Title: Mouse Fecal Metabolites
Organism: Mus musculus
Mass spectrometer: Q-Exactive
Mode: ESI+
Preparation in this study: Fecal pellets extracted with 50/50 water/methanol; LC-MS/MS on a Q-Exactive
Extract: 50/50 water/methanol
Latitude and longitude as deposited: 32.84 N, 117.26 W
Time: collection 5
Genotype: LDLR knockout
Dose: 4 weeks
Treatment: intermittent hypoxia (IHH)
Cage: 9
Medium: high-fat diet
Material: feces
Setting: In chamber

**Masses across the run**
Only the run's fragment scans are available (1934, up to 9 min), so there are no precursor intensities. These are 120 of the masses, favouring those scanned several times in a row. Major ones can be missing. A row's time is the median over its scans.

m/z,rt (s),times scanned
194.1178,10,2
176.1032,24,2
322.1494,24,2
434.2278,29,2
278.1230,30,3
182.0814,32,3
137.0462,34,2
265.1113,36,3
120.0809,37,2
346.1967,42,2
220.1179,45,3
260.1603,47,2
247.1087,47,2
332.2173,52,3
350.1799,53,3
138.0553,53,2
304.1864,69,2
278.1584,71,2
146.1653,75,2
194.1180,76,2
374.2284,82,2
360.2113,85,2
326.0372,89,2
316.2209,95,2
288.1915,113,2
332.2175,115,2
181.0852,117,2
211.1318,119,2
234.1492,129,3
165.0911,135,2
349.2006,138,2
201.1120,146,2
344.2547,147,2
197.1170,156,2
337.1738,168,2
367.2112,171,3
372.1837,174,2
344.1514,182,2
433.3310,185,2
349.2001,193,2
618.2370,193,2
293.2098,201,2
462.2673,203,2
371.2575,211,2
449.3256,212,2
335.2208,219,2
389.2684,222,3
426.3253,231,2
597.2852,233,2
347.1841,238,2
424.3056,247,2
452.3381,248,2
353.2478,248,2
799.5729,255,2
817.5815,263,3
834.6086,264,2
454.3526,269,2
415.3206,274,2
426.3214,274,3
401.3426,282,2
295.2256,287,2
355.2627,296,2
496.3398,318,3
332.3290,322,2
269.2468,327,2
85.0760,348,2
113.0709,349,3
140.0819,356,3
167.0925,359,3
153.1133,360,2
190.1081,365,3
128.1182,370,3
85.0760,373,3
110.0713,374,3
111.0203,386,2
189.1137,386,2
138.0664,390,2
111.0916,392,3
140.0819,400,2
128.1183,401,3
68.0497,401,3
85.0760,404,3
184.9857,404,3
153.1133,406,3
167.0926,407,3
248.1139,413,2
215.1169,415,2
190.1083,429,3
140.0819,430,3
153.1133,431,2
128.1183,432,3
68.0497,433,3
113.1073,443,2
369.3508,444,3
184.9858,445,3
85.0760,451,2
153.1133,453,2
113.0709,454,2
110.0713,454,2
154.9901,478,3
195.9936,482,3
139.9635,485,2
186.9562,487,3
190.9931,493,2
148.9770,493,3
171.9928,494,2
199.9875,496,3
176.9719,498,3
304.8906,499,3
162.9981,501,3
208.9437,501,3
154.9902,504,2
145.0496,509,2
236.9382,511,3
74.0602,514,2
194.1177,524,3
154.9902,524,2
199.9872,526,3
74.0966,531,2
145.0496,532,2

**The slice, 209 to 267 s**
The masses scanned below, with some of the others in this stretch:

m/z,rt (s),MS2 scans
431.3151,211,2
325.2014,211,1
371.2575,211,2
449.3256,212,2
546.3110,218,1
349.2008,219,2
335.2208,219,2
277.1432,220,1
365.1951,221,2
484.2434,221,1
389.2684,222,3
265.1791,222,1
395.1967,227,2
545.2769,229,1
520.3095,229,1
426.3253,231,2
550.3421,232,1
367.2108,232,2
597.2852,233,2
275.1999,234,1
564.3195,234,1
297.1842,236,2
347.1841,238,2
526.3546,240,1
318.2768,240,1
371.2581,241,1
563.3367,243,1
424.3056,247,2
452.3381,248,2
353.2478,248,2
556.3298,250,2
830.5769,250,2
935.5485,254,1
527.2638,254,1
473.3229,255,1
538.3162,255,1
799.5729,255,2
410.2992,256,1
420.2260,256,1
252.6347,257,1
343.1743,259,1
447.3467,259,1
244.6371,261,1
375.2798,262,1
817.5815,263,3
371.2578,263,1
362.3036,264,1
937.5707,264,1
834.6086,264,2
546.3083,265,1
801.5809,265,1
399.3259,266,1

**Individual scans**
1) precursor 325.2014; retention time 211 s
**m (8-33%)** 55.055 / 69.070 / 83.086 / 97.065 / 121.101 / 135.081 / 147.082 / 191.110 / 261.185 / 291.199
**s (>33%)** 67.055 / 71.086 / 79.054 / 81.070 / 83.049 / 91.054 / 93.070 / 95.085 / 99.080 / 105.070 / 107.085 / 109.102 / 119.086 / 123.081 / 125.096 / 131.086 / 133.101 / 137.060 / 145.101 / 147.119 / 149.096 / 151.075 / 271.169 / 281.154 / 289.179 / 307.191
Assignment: Composition C18H29O5+; not identified further.
Annotated peaks:
55.055 = C4H7+
67.055 = C5H7+
69.070 = C5H9+
71.086 = C5H11+
79.054 = C6H7+
81.070 = C6H9+
83.049 = C5H7O+
83.086 = C6H11+
91.054 = C7H7+
93.070 = C7H9+
95.085 = C7H11+
97.065 = C6H9O+
99.080 = C6H11O+
105.070 = C8H9+
107.085 = C8H11+
109.102 = C8H13+
119.086 = C9H11+
123.081 = C8H11O+
125.096 = C8H13O+
131.086 = C10H11+ (C8H18O5 lost)
133.101 = C10H13+ (C8H16O5 lost)
135.081 = C9H11O+ (C9H18O4 lost)
137.060 = C8H9O2+ (C10H20O3 lost)
145.101 = C11H13+ (C7H16O5 lost)
149.096 = C10H13O+ (C8H16O4 lost)
151.075 = C9H11O2+ (C9H18O3 lost)
261.185 = C17H25O2+ (CH2O2 + H2O lost)
271.169 = C18H23O2+ (3 H2O lost)
289.179 = C18H25O3+ (2 H2O lost)
307.191 = C18H27O4+ (H2O lost)

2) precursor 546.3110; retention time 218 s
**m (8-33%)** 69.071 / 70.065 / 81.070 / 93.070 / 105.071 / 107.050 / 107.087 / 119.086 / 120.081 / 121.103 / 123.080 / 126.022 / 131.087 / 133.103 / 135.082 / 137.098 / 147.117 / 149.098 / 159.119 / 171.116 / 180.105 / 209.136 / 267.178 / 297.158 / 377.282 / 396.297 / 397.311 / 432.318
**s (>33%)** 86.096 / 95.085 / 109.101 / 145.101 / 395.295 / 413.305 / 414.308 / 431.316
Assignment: Ion formula probably C24H44N5O9+. The call may need more than this one scan.
Annotated peaks:
69.071 = C5H9+
70.065 = C4H8N+
81.070 = C6H9+
86.096 = C5H12N+
93.070 = C7H9+
95.085 = C7H11+
105.071 = C8H9+
107.050 = C7H7O+
107.087 = C8H11+
109.101 = C8H13+
119.086 = C9H11+
120.081 = C8H10N+
123.080 = C8H11O+
145.101 = C11H13+
147.117 = C11H15+
171.116 = C13H15+
377.282 = C22H37N2O3+ (C2H7N3O6 lost)

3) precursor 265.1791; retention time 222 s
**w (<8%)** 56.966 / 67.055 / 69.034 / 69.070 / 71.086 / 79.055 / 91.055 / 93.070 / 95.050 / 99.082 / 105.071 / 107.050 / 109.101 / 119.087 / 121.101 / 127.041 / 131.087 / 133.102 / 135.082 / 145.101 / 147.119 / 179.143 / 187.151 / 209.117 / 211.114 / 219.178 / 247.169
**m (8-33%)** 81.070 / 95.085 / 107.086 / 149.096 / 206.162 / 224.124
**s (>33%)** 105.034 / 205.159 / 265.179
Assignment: Composition C16H25O3+; not identified further.
Annotated peaks:
67.055 = C5H7+ (C11H18O3 lost)
69.034 = C4H5O+ (C12H20O2 lost)
69.070 = C5H9+ (C11H16O3 lost)
71.086 = C5H11+ (C11H14O3 lost)
81.070 = C6H9+ (C10H16O3 lost)
91.055 = C7H7+ (C9H18O3 lost)
93.070 = C7H9+ (C9H16O3 lost)
95.085 = C7H11+ (C9H14O3 lost)
99.082 = C6H11O+ (C10H14O2 lost)
105.034 = C7H5O+ (C9H20O2 lost)
107.050 = C7H7O+ (C9H18O2 lost)
107.086 = C8H11+ (C8H14O3 lost)
109.101 = C8H13+ (C8H12O3 lost)
133.102 = C10H13+ (C6H12O3 lost)
145.101 = C11H13+ (C5H12O3 lost)
149.096 = C10H13O+ (C6H12O2 lost)
179.143 = C12H19O+ (C4H6O2 lost)
205.159 = C14H21O+ (C2H4O2 lost)
209.117 = C12H17O3+ (C4H8 lost)
247.169 = C16H23O2+ (H2O lost)
265.179 = precursor

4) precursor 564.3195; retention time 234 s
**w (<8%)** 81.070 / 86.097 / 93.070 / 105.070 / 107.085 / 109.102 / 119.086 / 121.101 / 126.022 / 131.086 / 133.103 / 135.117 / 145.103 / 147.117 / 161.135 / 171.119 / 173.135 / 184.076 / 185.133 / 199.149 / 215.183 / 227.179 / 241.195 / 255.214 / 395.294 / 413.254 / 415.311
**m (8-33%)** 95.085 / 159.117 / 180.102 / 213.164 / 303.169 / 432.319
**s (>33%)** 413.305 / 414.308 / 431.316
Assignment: Composition C27H50NO9S+; not identified further. Class: Steroids and steroid derivatives.
Annotated peaks:
81.070 = C6H9+
93.070 = C7H9+
95.085 = C7H11+
105.070 = C8H9+
107.085 = C8H11+
109.102 = C8H13+
119.086 = C9H11+
147.117 = C11H15+
159.117 = C12H15+
161.135 = C9H21S+
173.135 = C10H21S+
180.102 = C10H14NO2+
184.076 = C12H10NO+
185.133 = C14H17+
199.149 = C15H19+
213.164 = C16H21+
215.183 = C13H27S+
227.179 = C17H23+
241.195 = C18H25+
255.214 = C16H31S+
413.305 = C24H45O3S+ (C3H5NO6 lost)
431.316 = C24H47O4S+ (C3H3NO5 lost)

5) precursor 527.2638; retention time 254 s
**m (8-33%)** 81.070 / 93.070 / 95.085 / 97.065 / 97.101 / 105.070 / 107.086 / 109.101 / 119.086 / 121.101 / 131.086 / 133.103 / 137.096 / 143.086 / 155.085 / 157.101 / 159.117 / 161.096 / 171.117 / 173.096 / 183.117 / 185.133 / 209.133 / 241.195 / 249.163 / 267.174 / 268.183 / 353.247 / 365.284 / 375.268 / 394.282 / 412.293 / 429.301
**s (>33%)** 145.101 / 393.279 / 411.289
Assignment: Ion C27H43O8S+, likely [M+H]+ of C27H42O8S; structure open. Class: Steroids and steroid derivatives.
Annotated peaks:
81.070 = C6H9+
93.070 = C7H9+
95.085 = C7H11+
97.065 = C6H9O+
97.101 = C7H13+
105.070 = C8H9+
107.086 = C8H11+
109.101 = C8H13+
119.086 = C9H11+
131.086 = C10H11+
137.096 = C9H13O+
143.086 = C11H11+
145.101 = C11H13+
155.085 = C12H11+
157.101 = C12H13+
159.117 = C12H15+
161.096 = C11H13O+
171.117 = C13H15+
173.096 = C12H13O+
183.117 = C14H15+
185.133 = C14H17+
209.133 = C16H17+
241.195 = C18H25+
249.163 = C19H21+
267.174 = C19H23O+
353.247 = C24H33O2+
365.284 = C26H37O+
429.301 = C27H41O4+ (H2O4S lost)

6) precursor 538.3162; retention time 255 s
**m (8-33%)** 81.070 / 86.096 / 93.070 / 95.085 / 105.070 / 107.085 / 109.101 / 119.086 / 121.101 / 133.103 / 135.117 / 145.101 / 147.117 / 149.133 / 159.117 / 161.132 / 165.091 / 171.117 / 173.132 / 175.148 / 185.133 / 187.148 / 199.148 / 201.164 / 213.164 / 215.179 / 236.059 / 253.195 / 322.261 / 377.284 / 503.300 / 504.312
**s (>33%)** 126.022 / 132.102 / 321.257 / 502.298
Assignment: Tentatively CC(CCC(O)C(C)C(=O)NCCS(=O)(=O)O)C1CCC2C3C(O)CC4CC(O)CCC4(C)C3CC(O)C12C or a related isomer (C29H51NO8S, [M+H-2H2O]+). This scan alone may not settle the call.
Annotated peaks:
81.070 = C6H9+
86.096 = C5H12N+
93.070 = C7H9+
95.085 = C7H11+
105.070 = C8H9+
107.085 = C8H11+
109.101 = C8H13+
119.086 = C9H11+
126.022 = C2H8NO3S+
132.102 = C6H14NO2+
135.117 = C10H15+
145.101 = C11H13+
147.117 = C11H15+
149.133 = C11H17+
159.117 = C12H15+
161.132 = C12H17+
165.091 = C10H13O2+
171.117 = C13H15+
173.132 = C13H17+
175.148 = C13H19+
185.133 = C14H17+
187.148 = C14H19+
199.148 = C15H19+
201.164 = C15H21+
213.164 = C16H21+
215.179 = C16H23+
236.059 = C8H14NO5S+
253.195 = C19H25+
321.257 = C24H33+
502.298 = C29H44NO4S+ (2 H2O lost)

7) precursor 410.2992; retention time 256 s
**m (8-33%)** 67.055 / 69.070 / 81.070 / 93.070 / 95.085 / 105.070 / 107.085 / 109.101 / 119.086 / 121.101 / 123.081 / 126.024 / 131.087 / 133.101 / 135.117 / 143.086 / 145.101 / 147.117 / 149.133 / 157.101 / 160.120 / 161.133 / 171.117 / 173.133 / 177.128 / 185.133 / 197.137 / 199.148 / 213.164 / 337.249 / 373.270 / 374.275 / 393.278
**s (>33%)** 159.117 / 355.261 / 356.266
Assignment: Likely Muricholic acid, CC(CCC(=O)O)C1CCC2C3C(O)C(O)C4CC(O)CCC4(C)C3CCC12C or a close isomer (C24H40O5, [M+H]+). Class: Steroids and steroid derivatives. What was isolated is the M+1 isotope of that ion.

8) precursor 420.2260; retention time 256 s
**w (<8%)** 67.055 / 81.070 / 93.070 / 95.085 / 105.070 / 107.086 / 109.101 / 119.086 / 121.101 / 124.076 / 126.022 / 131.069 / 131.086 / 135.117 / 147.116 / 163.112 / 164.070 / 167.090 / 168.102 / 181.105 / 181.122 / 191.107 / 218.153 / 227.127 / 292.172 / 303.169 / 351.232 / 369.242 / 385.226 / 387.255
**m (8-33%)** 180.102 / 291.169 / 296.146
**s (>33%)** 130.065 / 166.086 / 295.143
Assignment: Ion C25H30N3O3+, likely [M+H]+ of C25H29N3O3; structure open.
Annotated peaks:
130.065 = C9H8N+
166.086 = C9H12NO2+
180.102 = C10H14NO2+
291.169 = C16H23N2O3+ (C9H7N lost)
295.143 = C18H19N2O2+ (C7H11NO lost)
303.169 = C17H23N2O3+ (C8H7N lost)

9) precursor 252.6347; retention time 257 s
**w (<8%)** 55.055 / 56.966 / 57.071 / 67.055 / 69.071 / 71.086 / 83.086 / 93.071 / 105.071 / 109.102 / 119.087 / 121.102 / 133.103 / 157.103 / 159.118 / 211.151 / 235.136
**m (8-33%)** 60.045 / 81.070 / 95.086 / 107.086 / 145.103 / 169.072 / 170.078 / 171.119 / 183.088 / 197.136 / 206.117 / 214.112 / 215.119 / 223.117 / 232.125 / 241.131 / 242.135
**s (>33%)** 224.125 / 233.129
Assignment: Unassigned.

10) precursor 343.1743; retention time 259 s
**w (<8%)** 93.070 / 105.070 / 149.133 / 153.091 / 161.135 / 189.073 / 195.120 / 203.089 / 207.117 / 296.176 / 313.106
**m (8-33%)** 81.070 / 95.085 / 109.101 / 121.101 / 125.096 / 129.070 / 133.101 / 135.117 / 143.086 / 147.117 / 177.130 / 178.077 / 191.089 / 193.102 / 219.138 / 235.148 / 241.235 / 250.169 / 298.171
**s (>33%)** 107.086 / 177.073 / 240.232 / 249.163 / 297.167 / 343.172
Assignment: Ion formula probably C21H27O2S+.
Annotated peaks:
81.070 = C6H9+
93.070 = C7H9+
95.085 = C7H11+
105.070 = C8H9+
107.086 = C8H11+
109.101 = C8H13+
125.096 = C8H13O+
129.070 = C10H9+
133.101 = C10H13+
135.117 = C10H15+
143.086 = C11H11+
147.117 = C11H15+ (C10H12O2S lost)
149.133 = C11H17+ (C10H10O2S lost)
153.091 = C9H13O2+ (C12H14S lost)
161.135 = C9H21S+ (C12H6O2 lost)
177.073 = C11H13S+ (C10H14O2 lost)
177.130 = C9H21OS+ (C12H6O lost)
189.073 = C12H13S+ (C9H14O2 lost)
191.089 = C12H15S+ (C9H12O2 lost)
193.102 = C15H13+ (C6H14O2S lost)
195.120 = C12H19S+ (C9H8O2 lost)
203.089 = C13H15S+ (C8H12O2 lost)
207.117 = C16H15+ (C5H12O2S lost)
219.138 = C14H19O2+ (C7H8S lost)
235.148 = C18H19+ (C3H8O2S lost)
249.163 = C19H21+ (C2H6O2S lost)
297.167 = C20H25S+ (CH2O2 lost)
343.172 = precursor

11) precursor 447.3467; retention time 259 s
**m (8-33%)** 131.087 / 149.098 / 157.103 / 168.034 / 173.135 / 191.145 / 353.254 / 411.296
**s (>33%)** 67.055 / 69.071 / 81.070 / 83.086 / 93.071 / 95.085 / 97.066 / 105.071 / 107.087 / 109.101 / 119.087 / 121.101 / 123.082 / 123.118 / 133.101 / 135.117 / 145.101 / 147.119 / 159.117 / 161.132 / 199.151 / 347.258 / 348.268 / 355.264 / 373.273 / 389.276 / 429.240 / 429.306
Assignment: Ion formula probably C28H47O4+.
Annotated peaks:
67.055 = C5H7+
69.071 = C5H9+
81.070 = C6H9+
83.086 = C6H11+
93.071 = C7H9+
95.085 = C7H11+
97.066 = C6H9O+
105.071 = C8H9+
107.087 = C8H11+
109.101 = C8H13+
119.087 = C9H11+
123.118 = C9H15+
133.101 = C10H13+
135.117 = C10H15+
145.101 = C11H13+
159.117 = C12H15+
161.132 = C12H17+
347.258 = C22H35O3+ (C6H12O lost)
373.273 = C24H37O3+ (C4H10O lost)

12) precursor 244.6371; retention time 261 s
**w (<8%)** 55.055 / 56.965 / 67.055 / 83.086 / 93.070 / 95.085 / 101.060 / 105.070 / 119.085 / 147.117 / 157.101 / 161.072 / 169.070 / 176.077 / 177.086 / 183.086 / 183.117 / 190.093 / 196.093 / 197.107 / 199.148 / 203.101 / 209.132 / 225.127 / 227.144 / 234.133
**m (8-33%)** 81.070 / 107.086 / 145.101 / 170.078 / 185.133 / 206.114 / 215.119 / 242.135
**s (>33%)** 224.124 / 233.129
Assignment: No confident match or formula.

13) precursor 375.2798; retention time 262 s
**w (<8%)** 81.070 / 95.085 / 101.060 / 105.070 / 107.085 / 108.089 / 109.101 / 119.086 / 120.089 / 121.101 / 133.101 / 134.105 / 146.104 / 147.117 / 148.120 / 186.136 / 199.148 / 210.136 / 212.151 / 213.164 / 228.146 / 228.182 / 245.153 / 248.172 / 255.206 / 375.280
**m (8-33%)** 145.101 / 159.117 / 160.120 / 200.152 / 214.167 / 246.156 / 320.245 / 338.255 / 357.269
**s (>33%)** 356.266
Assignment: By mass alone: 159.117 C12H15+, 147.117 C11H15+, 145.101 C11H13+, 133.101 C10H13+, 119.086 C9H11+, 107.085 C8H11+, 105.070 C8H9+, 95.085 C7H11+, 81.070 C6H9+.

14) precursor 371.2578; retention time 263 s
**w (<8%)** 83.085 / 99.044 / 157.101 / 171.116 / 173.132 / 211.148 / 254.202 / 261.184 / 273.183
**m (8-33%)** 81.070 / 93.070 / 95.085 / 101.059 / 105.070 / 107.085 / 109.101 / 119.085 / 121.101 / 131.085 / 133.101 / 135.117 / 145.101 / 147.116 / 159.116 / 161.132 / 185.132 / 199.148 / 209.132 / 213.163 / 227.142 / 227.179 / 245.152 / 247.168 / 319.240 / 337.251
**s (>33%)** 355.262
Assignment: Composition C24H35O3+; not identified further. Class: Steroids and steroid derivatives.
Annotated peaks:
81.070 = C6H9+
83.085 = C6H11+
93.070 = C7H9+
95.085 = C7H11+
99.044 = C5H7O2+
101.059 = C5H9O2+
105.070 = C8H9+
107.085 = C8H11+
109.101 = C8H13+
119.085 = C9H11+
131.085 = C10H11+
133.101 = C10H13+
135.117 = C10H15+
145.101 = C11H13+
147.116 = C11H15+
157.101 = C12H13+
159.116 = C12H15+
161.132 = C12H17+
171.116 = C13H15+
173.132 = C13H17+ (C11H18O3 lost)
185.132 = C14H17+ (C10H18O3 lost)
199.148 = C15H19+ (C9H16O3 lost)
209.132 = C16H17+ (C8H18O3 lost)
211.148 = C16H19+ (C8H16O3 lost)
213.163 = C16H21+ (C8H14O3 lost)
227.142 = C16H19O+ (C8H16O2 lost)
227.179 = C17H23+ (C7H12O3 lost)
245.152 = C16H21O2+ (C8H14O lost)
247.168 = C16H23O2+ (C8H12O lost)
261.184 = C17H25O2+ (C7H10O lost)
273.183 = C18H25O2+ (C6H10O lost)

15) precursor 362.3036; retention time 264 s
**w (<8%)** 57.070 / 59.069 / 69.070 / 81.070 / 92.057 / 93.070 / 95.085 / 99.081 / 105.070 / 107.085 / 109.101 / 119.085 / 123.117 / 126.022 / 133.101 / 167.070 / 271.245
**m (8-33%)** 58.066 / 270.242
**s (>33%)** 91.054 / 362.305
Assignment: Likely C[N+](C)(CCCCCCCCCCCCCC(=O)O)Cc1ccccc1 or a close isomer (C23H40NO2, [M]+). Class: Benzene and substituted derivatives.
Annotated peaks:
58.066 = C3H8N+
91.054 = C7H7+
270.242 = C16H32NO2+ (C7H8 lost)
362.305 = precursor

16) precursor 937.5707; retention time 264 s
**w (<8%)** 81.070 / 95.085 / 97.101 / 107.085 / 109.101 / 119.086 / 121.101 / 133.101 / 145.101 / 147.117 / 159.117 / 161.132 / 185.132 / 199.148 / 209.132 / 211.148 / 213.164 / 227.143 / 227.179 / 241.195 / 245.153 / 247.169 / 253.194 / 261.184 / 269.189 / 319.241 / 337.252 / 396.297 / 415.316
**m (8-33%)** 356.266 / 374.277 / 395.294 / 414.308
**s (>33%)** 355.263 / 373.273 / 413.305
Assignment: By mass alone: 159.117 C12H15+, 145.101 C11H13+.

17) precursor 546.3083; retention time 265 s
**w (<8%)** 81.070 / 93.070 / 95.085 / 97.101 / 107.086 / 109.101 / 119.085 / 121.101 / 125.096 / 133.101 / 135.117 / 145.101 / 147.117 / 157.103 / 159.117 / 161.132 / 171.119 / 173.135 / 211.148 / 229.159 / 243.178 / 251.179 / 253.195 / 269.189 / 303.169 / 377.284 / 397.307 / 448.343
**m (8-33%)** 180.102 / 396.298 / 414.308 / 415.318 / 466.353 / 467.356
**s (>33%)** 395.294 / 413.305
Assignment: Composition C27H48NO8S+; not identified further.

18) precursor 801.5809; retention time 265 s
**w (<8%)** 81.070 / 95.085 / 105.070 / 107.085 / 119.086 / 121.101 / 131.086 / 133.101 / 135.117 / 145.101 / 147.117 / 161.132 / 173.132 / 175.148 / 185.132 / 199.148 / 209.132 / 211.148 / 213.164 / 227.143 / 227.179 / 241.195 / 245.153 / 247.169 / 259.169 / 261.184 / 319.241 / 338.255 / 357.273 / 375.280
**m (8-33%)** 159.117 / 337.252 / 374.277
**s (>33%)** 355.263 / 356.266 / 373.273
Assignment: By mass alone: 161.132 C12H17+, 159.117 C12H15+, 147.117 C11H15+, 145.101 C11H13+.

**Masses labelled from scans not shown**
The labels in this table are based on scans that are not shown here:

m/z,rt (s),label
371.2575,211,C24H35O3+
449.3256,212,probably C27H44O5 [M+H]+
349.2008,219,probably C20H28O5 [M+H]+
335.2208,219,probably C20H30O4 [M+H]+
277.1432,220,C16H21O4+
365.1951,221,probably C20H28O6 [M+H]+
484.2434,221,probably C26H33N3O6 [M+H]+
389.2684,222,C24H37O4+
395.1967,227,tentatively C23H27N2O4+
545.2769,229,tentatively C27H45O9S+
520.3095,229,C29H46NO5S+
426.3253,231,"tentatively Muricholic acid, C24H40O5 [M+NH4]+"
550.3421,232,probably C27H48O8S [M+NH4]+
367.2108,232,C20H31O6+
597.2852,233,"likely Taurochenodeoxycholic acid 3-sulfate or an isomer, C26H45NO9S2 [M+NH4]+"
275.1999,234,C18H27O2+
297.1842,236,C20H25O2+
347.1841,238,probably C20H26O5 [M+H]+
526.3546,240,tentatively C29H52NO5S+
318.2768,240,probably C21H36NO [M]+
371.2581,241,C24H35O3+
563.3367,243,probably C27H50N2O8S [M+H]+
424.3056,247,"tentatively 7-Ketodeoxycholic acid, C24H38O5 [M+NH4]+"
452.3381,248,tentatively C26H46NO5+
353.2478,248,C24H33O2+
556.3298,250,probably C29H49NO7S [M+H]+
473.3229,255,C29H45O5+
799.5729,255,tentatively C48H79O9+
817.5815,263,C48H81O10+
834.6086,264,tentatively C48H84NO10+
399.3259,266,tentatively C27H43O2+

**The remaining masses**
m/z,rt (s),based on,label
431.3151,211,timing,probably [M+H-H2O]+ of the molecule that gives 449.3256 (C27H44O5)
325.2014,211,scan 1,C18H29O5+
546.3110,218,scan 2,tentatively C24H44N5O9+
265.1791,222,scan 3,C16H25O3+
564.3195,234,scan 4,C27H50NO9S+
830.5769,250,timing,probably [2M+NH4]+ of the molecule that gives 424.3056 (tentatively 7-Ketodeoxycholic acid)
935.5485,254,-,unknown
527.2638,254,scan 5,probably C27H42O8S [M+H]+
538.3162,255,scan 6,"tentatively CC(CCC(O)C(C)C(=O)NCCS(=O)(=O)O)C1CCC2C3C(O)CC4CC(O)CCC4(C)C3CC(O)C12C or an isomer, C29H51NO8S [M+H-2H2O]+"
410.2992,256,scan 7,perhaps an isotope peak of C24H41O5+
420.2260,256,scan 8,probably C25H29N3O3 [M+H]+
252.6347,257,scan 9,unknown
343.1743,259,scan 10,tentatively C21H27O2S+
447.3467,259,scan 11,tentatively C28H47O4+
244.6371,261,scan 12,unknown
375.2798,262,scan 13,unknown
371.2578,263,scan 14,C24H35O3+
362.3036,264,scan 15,"likely C[N+](C)(CCCCCCCCCCCCCC(=O)O)Cc1ccccc1 or an isomer, C23H40NO2 [M]+"
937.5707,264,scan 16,unknown
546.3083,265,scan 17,probably C27H48NO8S+
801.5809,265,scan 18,unknown

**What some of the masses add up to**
- At 212 s, 2 masses probably come from one molecule, C27H44O5: 449.3256 [M+H]+ and 431.3151 [M+H-H2O]+.
- At 247 s, 2 masses probably come from one molecule, tentatively 7-Ketodeoxycholic acid (C24H38O5): 424.3056 [M+NH4]+ and 830.5769 [2M+NH4]+.